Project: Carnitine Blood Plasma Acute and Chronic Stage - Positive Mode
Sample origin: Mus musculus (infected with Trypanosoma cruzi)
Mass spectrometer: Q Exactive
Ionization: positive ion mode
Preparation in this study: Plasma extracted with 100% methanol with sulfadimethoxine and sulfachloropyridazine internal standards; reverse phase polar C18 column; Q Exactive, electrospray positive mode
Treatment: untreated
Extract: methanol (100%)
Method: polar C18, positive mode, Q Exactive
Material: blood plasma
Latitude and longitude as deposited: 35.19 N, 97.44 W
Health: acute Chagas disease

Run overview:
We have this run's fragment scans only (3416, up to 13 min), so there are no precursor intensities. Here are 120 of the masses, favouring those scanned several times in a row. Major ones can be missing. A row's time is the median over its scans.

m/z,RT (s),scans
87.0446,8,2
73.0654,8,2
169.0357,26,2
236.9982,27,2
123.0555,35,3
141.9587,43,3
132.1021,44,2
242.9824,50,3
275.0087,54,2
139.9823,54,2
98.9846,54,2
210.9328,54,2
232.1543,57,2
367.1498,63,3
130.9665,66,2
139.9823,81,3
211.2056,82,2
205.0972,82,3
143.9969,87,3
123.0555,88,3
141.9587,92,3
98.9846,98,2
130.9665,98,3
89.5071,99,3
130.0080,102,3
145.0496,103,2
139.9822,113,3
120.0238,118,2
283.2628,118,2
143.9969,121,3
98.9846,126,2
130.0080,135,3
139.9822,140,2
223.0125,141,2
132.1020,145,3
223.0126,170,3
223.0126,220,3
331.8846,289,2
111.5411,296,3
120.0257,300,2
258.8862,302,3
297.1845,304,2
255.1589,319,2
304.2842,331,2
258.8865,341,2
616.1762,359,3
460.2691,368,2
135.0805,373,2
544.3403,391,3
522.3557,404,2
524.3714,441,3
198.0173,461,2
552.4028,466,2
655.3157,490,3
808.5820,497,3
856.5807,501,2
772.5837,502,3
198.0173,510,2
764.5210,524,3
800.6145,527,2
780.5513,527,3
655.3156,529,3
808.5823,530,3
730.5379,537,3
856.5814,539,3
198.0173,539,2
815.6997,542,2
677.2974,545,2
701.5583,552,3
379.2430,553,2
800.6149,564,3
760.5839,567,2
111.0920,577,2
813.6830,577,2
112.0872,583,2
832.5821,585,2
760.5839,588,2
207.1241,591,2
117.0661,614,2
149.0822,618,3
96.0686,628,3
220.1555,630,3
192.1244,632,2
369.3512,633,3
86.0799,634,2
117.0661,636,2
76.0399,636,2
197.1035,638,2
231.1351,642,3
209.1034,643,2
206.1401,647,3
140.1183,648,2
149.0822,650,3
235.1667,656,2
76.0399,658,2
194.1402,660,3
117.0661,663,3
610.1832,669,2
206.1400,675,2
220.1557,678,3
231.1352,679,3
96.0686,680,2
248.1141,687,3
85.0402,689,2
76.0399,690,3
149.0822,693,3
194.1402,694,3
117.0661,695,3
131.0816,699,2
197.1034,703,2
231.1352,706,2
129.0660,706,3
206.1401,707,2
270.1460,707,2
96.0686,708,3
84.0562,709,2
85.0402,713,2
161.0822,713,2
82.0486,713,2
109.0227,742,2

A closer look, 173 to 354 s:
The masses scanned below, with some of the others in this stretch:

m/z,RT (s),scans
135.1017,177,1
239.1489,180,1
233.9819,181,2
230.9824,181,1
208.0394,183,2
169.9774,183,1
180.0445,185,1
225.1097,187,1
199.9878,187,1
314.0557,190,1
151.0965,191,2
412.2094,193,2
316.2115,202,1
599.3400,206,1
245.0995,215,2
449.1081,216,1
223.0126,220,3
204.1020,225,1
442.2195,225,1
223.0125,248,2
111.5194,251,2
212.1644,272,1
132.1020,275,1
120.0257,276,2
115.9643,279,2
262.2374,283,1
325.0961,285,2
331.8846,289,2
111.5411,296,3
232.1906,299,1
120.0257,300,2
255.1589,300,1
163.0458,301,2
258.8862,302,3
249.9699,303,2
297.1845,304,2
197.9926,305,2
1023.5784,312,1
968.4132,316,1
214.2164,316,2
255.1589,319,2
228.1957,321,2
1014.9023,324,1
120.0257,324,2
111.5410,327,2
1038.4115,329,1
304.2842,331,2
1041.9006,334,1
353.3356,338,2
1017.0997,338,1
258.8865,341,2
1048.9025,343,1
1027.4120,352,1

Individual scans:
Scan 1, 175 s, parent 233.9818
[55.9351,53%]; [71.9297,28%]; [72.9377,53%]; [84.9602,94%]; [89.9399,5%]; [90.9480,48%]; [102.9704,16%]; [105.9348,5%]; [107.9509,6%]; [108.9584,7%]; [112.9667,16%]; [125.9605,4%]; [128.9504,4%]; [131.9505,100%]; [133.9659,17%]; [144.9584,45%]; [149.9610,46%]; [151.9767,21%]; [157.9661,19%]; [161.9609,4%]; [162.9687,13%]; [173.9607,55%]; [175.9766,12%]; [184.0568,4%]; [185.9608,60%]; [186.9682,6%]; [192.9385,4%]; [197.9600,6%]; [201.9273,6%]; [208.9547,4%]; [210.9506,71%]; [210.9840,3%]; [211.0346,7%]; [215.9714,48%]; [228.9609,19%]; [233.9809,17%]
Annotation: Reads as inorganic or metal-containing ion.

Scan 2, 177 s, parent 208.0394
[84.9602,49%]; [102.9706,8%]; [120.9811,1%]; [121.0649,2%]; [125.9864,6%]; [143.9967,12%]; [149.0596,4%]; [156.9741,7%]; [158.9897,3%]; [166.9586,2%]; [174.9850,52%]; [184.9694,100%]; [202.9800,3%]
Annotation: Reads as inorganic or metal-containing ion.

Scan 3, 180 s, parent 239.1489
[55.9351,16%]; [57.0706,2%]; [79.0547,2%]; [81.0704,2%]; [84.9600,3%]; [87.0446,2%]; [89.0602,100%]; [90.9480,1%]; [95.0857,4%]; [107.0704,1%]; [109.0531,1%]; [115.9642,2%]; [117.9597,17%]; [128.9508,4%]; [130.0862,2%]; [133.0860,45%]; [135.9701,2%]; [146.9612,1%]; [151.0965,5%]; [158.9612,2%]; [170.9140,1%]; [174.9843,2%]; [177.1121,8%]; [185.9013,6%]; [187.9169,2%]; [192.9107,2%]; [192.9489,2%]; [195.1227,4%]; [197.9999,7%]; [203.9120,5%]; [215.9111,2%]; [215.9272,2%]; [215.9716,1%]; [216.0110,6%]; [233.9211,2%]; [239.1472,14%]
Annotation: [M+H]+ of C10H22O6, probably pentaethylene glycol, OCCOCCOCCOCCOCCO. Class: Organooxygen compounds.
Structure candidates for C10H22O6 [M+H]+, most likely first:
pentaethylene glycol, OCCOCCOCCOCCOCCO 81%
none of these 19%
Annotated peaks:
89.0602: C4H9O2+ (piece *CCOCCO)
95.0857: C7H11+
133.0860: C6H13O3+ (piece *CCOCCOCCO)
151.0965: C6H15O4+ (piece *OCCOCCOCCO)
177.1121: C8H17O4+ (piece *CCOCCOCCOCCO)
195.1227: C8H19O5+ (C2H4O lost)
239.1472: C10H23O6+ (precursor)

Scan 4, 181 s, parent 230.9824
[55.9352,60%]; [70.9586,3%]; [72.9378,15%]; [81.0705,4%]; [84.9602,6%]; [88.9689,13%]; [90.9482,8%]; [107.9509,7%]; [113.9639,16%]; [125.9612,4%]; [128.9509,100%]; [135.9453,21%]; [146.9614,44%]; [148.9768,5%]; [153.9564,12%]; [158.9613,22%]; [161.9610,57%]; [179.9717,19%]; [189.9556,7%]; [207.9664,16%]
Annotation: Reads as inorganic or metal-containing ion.

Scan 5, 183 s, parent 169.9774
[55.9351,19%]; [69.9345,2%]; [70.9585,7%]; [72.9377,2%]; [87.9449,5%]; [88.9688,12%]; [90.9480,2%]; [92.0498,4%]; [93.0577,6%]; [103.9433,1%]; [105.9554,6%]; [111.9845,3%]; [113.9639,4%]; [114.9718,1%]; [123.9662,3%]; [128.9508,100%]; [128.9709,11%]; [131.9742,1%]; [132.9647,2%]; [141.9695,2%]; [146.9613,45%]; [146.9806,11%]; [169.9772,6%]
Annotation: Reads as inorganic or metal-containing ion.

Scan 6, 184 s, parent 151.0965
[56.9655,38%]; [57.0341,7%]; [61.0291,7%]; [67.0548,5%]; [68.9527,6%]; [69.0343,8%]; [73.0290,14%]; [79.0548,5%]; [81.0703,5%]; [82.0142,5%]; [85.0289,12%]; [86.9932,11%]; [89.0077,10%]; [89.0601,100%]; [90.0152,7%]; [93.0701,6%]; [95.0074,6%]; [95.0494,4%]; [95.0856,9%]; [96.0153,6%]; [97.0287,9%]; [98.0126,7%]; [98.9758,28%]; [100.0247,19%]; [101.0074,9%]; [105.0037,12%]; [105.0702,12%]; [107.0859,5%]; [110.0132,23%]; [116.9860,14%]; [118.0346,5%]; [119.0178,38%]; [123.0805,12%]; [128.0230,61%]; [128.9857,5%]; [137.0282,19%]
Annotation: [M+H]+ of C6H14O4, probably Triethylene glycol, OCCOCCOCCO. Some main peaks are unassigned, so the spectrum may be mixed.

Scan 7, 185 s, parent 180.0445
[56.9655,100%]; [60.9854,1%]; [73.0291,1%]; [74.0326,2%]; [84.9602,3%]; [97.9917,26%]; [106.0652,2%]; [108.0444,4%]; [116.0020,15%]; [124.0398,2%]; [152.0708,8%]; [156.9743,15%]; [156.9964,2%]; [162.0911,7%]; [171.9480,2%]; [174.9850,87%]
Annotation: Likely calcium adduct ion: CaC6H10N3O+.

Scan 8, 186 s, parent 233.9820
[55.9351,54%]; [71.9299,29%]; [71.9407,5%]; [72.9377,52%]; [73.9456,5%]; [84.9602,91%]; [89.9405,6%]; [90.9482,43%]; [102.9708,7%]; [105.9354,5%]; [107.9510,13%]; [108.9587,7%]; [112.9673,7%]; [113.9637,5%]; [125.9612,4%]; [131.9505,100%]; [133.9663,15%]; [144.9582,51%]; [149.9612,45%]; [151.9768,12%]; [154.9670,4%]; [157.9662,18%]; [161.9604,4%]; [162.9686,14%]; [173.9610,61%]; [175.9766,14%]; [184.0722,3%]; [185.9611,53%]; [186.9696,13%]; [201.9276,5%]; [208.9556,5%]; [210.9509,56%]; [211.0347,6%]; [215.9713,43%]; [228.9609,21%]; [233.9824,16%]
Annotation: Reads as inorganic or metal-containing ion.

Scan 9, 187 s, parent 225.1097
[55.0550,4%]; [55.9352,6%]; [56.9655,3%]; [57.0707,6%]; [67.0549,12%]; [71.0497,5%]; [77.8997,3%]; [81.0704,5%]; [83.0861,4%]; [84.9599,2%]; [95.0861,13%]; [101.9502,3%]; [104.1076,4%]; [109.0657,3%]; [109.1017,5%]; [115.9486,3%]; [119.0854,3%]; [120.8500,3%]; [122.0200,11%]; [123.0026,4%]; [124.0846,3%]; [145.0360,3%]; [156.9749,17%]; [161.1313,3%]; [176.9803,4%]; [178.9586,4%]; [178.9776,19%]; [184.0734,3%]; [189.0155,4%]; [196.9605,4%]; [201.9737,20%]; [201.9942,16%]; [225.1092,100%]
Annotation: Composition C10H18NaO4+; not identified further. This ion alone may not settle the call.

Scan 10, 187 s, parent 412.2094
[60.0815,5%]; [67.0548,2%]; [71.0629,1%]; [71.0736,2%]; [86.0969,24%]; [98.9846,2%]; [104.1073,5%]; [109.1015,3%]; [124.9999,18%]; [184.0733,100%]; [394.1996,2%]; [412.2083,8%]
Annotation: A weak lead: LPC 9:1;O, C17H34NO8P, [M+H]+.
Annotated peaks:
60.0815: C3H10N+
86.0969: C5H12N+
104.1073: C5H14NO+
124.9999: C2H6O4P+
184.0733: C5H15NO4P+
412.2083: C17H35NO8P+ (precursor)

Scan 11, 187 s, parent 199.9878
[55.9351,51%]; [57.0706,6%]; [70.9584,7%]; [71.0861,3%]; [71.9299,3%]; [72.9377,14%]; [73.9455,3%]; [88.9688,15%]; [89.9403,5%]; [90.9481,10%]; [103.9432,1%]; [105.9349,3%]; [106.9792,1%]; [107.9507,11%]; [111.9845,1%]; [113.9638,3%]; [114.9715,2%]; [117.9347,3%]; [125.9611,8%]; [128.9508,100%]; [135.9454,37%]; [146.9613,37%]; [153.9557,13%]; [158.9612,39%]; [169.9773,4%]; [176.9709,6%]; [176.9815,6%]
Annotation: Reads as inorganic or metal-containing ion.

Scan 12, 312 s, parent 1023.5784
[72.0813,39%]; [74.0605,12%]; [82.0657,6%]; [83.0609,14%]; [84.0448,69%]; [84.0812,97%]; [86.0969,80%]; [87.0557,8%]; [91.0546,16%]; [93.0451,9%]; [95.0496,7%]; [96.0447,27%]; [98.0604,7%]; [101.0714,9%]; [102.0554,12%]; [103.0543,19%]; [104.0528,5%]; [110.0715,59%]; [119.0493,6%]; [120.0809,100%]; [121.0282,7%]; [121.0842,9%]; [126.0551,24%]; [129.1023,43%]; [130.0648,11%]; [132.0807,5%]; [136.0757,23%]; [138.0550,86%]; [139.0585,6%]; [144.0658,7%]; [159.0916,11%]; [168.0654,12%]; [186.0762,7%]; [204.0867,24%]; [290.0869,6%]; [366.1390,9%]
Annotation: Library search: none. No formula scored well. Fragments with one fitting formula: 159.0916 C10H11N2+, 144.0658 C6H10NO3+, 132.0807 C9H10N+, 130.0648 C9H8N+, 126.0551 C6H8NO2+, 120.0809 C8H10N+, 110.0715 C5H8N3+, 103.0543 C8H7+, 102.0554 C4H8NO2+, 101.0714 C4H9N2O+, 98.0604 C5H8NO+, 96.0447 C5H6NO+, 95.0496 C6H7O+, 93.0451 C5H5N2+, 91.0546 C7H7+, 87.0557 C3H7N2O+, 86.0969 C5H12N+, 84.0812 C5H10N+, 84.0448 C4H6NO+, 83.0609 C4H7N2+, 82.0657 C5H8N+, 74.0605 C3H8NO+, 72.0813 C4H10N+. Often a marker: 120.0809 (phenylalanine immonium), 110.0715 (histidine immonium), 91.0546 (benzyl or tropylium); isomers are possible.

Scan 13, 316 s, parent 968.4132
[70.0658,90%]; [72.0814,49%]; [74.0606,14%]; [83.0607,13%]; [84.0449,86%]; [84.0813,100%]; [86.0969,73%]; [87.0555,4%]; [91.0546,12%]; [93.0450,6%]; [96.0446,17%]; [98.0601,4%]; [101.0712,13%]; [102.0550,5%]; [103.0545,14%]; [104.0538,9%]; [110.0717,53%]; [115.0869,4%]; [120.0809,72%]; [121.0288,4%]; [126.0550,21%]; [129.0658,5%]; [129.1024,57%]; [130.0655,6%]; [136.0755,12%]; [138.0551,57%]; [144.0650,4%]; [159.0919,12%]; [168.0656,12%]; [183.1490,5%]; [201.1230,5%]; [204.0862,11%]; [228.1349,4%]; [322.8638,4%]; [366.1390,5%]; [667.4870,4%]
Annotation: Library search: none. No formula scored well. Fragments with one fitting formula: 159.0919 C10H11N2+, 130.0655 C9H8N+, 129.1024 C6H13N2O+, 120.0809 C8H10N+, 110.0717 C5H8N3+, 103.0545 C8H7+, 102.0550 C4H8NO2+, 101.0712 C4H9N2O+, 96.0446 C5H6NO+, 93.0450 C5H5N2+, 91.0546 C7H7+, 86.0969 C5H12N+, 84.0813 C5H10N+, 84.0449 C4H6NO+, 83.0607 C4H7N2+, 74.0606 C3H8NO+, 72.0814 C4H10N+, 70.0658 C4H8N+. Often a marker: 120.0809 (phenylalanine immonium), 110.0717 (histidine immonium), 86.0969 (leucine or isoleucine immonium); isomers are possible.

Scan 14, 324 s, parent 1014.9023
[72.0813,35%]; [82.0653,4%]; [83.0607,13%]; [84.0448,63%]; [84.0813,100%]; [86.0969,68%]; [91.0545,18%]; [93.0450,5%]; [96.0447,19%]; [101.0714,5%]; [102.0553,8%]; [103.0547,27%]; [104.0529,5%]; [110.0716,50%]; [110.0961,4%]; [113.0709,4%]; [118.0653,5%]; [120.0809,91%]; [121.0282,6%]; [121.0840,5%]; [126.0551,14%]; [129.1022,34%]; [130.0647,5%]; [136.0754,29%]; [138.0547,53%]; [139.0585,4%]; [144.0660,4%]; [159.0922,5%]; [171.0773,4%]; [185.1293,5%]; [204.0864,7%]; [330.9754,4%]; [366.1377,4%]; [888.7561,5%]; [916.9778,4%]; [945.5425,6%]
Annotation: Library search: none. No formula scored well. Fragments with one fitting formula: 159.0922 C10H11N2+, 130.0647 C9H8N+, 126.0551 C6H8NO2+, 120.0809 C8H10N+, 118.0653 C8H8N+, 110.0716 C5H8N3+, 103.0547 C8H7+, 102.0553 C4H8NO2+, 96.0447 C5H6NO+, 93.0450 C5H5N2+, 91.0545 C7H7+, 86.0969 C5H12N+, 84.0813 C5H10N+, 84.0448 C4H6NO+, 83.0607 C4H7N2+, 72.0813 C4H10N+. Often a marker: 120.0809 (phenylalanine immonium), 110.0716 (histidine immonium), 91.0545 (benzyl or tropylium); isomers are possible.

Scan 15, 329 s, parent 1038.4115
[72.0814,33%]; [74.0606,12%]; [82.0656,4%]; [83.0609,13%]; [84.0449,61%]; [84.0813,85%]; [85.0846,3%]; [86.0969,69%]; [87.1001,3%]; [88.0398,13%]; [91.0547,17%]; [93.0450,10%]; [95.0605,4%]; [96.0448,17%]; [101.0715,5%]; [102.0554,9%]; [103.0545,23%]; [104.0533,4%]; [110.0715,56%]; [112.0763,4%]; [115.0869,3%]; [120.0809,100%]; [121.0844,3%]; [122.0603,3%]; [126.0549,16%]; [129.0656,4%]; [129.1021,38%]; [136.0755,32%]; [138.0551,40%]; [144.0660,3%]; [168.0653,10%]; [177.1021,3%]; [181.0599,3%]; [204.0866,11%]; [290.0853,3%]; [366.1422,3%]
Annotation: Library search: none. No formula scored well. Fragments with one fitting formula: 138.0551 C7H8NO2+, 120.0809 C8H10N+, 110.0715 C5H8N3+, 103.0545 C8H7+, 102.0554 C4H8NO2+, 96.0448 C5H6NO+, 93.0450 C5H5N2+, 91.0547 C7H7+, 88.0398 C3H6NO2+, 86.0969 C5H12N+, 84.0813 C5H10N+, 84.0449 C4H6NO+, 83.0609 C4H7N2+, 74.0606 C3H8NO+, 72.0814 C4H10N+. Often a marker: 120.0809 (phenylalanine immonium), 110.0715 (histidine immonium), 91.0547 (benzyl or tropylium); isomers are possible.

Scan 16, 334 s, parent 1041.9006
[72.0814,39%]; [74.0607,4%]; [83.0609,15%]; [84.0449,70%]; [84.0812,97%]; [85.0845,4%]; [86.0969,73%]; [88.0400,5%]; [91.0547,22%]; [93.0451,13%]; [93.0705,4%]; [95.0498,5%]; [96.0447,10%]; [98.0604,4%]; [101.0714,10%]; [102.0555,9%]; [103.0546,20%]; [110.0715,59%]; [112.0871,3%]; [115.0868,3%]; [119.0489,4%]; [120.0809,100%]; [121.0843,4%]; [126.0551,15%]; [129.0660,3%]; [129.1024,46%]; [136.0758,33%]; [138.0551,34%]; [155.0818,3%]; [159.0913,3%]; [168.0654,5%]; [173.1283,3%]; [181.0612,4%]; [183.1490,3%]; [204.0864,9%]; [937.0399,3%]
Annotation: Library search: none. No formula scored well. Fragments with one fitting formula: 120.0809 C8H10N+, 110.0715 C5H8N3+, 103.0546 C8H7+, 102.0555 C4H8NO2+, 101.0714 C4H9N2O+, 96.0447 C5H6NO+, 93.0451 C5H5N2+, 91.0547 C7H7+, 88.0400 C3H6NO2+, 86.0969 C5H12N+, 84.0812 C5H10N+, 84.0449 C4H6NO+, 83.0609 C4H7N2+, 72.0814 C4H10N+. Often a marker: 120.0809 (phenylalanine immonium), 110.0715 (histidine immonium), 91.0547 (benzyl or tropylium); isomers are possible.

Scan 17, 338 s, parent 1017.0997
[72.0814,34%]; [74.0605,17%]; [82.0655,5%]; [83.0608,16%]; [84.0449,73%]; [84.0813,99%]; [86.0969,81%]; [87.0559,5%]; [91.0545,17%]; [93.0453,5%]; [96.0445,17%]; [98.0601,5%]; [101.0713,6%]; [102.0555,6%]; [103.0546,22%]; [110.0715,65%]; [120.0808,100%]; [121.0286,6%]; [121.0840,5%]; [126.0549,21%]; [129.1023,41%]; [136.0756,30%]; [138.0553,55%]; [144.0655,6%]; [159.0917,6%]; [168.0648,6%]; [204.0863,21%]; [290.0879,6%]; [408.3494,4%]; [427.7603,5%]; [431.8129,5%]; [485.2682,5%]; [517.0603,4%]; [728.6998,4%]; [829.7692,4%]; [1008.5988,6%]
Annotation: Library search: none. No formula scored well. Fragments with one fitting formula: 159.0917 C10H11N2+, 144.0655 C6H10NO3+, 138.0553 C7H8NO2+, 120.0808 C8H10N+, 110.0715 C5H8N3+, 103.0546 C8H7+, 102.0555 C4H8NO2+, 101.0713 C4H9N2O+, 96.0445 C5H6NO+, 91.0545 C7H7+, 86.0969 C5H12N+, 84.0813 C5H10N+, 84.0449 C4H6NO+, 83.0608 C4H7N2+, 74.0605 C3H8NO+, 72.0814 C4H10N+. Often a marker: 120.0808 (phenylalanine immonium), 110.0715 (histidine immonium), 91.0545 (benzyl or tropylium); isomers are possible.

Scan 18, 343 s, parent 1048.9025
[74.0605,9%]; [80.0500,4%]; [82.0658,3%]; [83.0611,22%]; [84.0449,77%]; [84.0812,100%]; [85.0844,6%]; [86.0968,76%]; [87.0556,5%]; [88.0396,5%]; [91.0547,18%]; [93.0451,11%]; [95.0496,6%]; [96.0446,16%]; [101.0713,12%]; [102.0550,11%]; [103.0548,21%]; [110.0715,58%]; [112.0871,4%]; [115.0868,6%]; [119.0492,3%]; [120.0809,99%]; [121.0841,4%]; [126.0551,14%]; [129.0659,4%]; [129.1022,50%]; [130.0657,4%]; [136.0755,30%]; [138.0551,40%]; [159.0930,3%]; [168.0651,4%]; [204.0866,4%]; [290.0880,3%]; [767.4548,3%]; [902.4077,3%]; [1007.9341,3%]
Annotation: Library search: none. No formula scored well. Fragments with one fitting formula: 126.0551 C6H8NO2+, 120.0809 C8H10N+, 115.0868 C5H11N2O+, 110.0715 C5H8N3+, 103.0548 C8H7+, 102.0550 C4H8NO2+, 101.0713 C4H9N2O+, 96.0446 C5H6NO+, 95.0496 C6H7O+, 93.0451 C5H5N2+, 91.0547 C7H7+, 86.0968 C5H12N+, 84.0812 C5H10N+, 84.0449 C4H6NO+, 83.0611 C4H7N2+, 74.0605 C3H8NO+. Often a marker: 120.0809 (phenylalanine immonium), 110.0715 (histidine immonium), 91.0547 (benzyl or tropylium); isomers are possible.

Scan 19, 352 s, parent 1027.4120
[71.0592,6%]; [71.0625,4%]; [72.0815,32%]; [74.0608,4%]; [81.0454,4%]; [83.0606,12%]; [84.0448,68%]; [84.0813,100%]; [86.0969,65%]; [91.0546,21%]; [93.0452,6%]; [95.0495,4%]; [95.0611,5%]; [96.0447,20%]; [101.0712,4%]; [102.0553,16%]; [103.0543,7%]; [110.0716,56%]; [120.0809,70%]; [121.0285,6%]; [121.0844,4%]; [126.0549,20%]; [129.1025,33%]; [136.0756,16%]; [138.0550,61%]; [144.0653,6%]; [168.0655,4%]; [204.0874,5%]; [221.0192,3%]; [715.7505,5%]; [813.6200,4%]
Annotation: C45H63N12O12S2+; most likely C45H62N12O12S2 as [M+H]+. No structure assigned.
Annotated peaks:
72.0815: C4H10N+
83.0606: C4H7N2+
84.0448: C4H6NO+
84.0813: C5H10N+
86.0969: C5H12N+
91.0546: C7H7+
93.0452: C5H5N2+
95.0611: C5H7N2+
96.0447: C5H6NO+
101.0712: C4H9N2O+
102.0553: C4H8NO2+
103.0543: C8H7+
110.0716: C5H8N3+
120.0809: C8H10N+
121.0285: C7H5O2+
126.0549: C6H8NO2+
129.1025: C6H13N2O+
136.0756: C8H10NO+
138.0550: C7H8NO2+
144.0653: C6H10NO3+
168.0655: C8H10NO3+

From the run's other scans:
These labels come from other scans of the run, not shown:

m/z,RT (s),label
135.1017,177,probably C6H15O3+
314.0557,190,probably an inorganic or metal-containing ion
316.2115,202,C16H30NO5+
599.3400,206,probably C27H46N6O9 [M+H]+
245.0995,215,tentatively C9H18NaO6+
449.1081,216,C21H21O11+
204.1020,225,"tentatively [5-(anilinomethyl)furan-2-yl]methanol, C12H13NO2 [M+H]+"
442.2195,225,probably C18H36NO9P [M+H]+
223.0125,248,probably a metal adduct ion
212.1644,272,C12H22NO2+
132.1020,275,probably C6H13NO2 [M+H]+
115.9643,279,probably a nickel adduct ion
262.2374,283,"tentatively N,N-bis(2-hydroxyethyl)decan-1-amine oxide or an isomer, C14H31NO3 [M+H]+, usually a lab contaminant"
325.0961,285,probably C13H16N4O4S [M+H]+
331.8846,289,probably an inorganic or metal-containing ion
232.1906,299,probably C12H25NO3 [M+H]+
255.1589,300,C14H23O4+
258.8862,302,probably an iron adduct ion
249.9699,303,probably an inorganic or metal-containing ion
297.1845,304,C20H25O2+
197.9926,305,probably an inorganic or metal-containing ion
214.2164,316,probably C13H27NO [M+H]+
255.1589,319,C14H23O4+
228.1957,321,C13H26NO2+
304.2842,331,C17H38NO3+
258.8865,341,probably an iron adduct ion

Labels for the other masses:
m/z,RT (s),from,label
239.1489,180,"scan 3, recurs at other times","likely pentaethylene glycol, C10H22O6 [M+H]+, usually a lab contaminant (perhaps background, or a peak's tail)"
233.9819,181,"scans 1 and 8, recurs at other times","probably an inorganic or metal-containing ion (perhaps background, or a peak's tail)"
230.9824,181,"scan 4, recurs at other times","probably an inorganic or metal-containing ion (perhaps background, or a peak's tail)"
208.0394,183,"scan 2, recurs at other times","probably an inorganic or metal-containing ion (perhaps background, or a peak's tail)"
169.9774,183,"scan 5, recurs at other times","probably an inorganic or metal-containing ion (perhaps background, or a peak's tail)"
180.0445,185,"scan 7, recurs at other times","probably a calcium adduct ion (perhaps background, or a peak's tail)"
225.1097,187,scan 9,probably C10H18NaO4+
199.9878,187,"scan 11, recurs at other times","probably an inorganic or metal-containing ion (perhaps background, or a peak's tail)"
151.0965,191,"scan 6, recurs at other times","likely Triethylene glycol, C6H14O4 [M+H]+ (the spectrum may be mixed), usually a lab contaminant (perhaps background, or a peak's tail)"
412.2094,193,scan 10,"tentatively LPC 9:1;O, C17H34NO8P [M+H]+"
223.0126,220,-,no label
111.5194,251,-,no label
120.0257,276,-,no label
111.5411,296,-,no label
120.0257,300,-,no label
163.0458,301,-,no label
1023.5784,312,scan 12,no label
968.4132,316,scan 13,no label
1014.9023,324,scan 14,no label
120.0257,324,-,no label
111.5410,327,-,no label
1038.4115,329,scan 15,no label
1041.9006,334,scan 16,no label
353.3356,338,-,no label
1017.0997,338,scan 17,no label
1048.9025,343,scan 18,no label
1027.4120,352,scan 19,probably C45H62N12O12S2 [M+H]+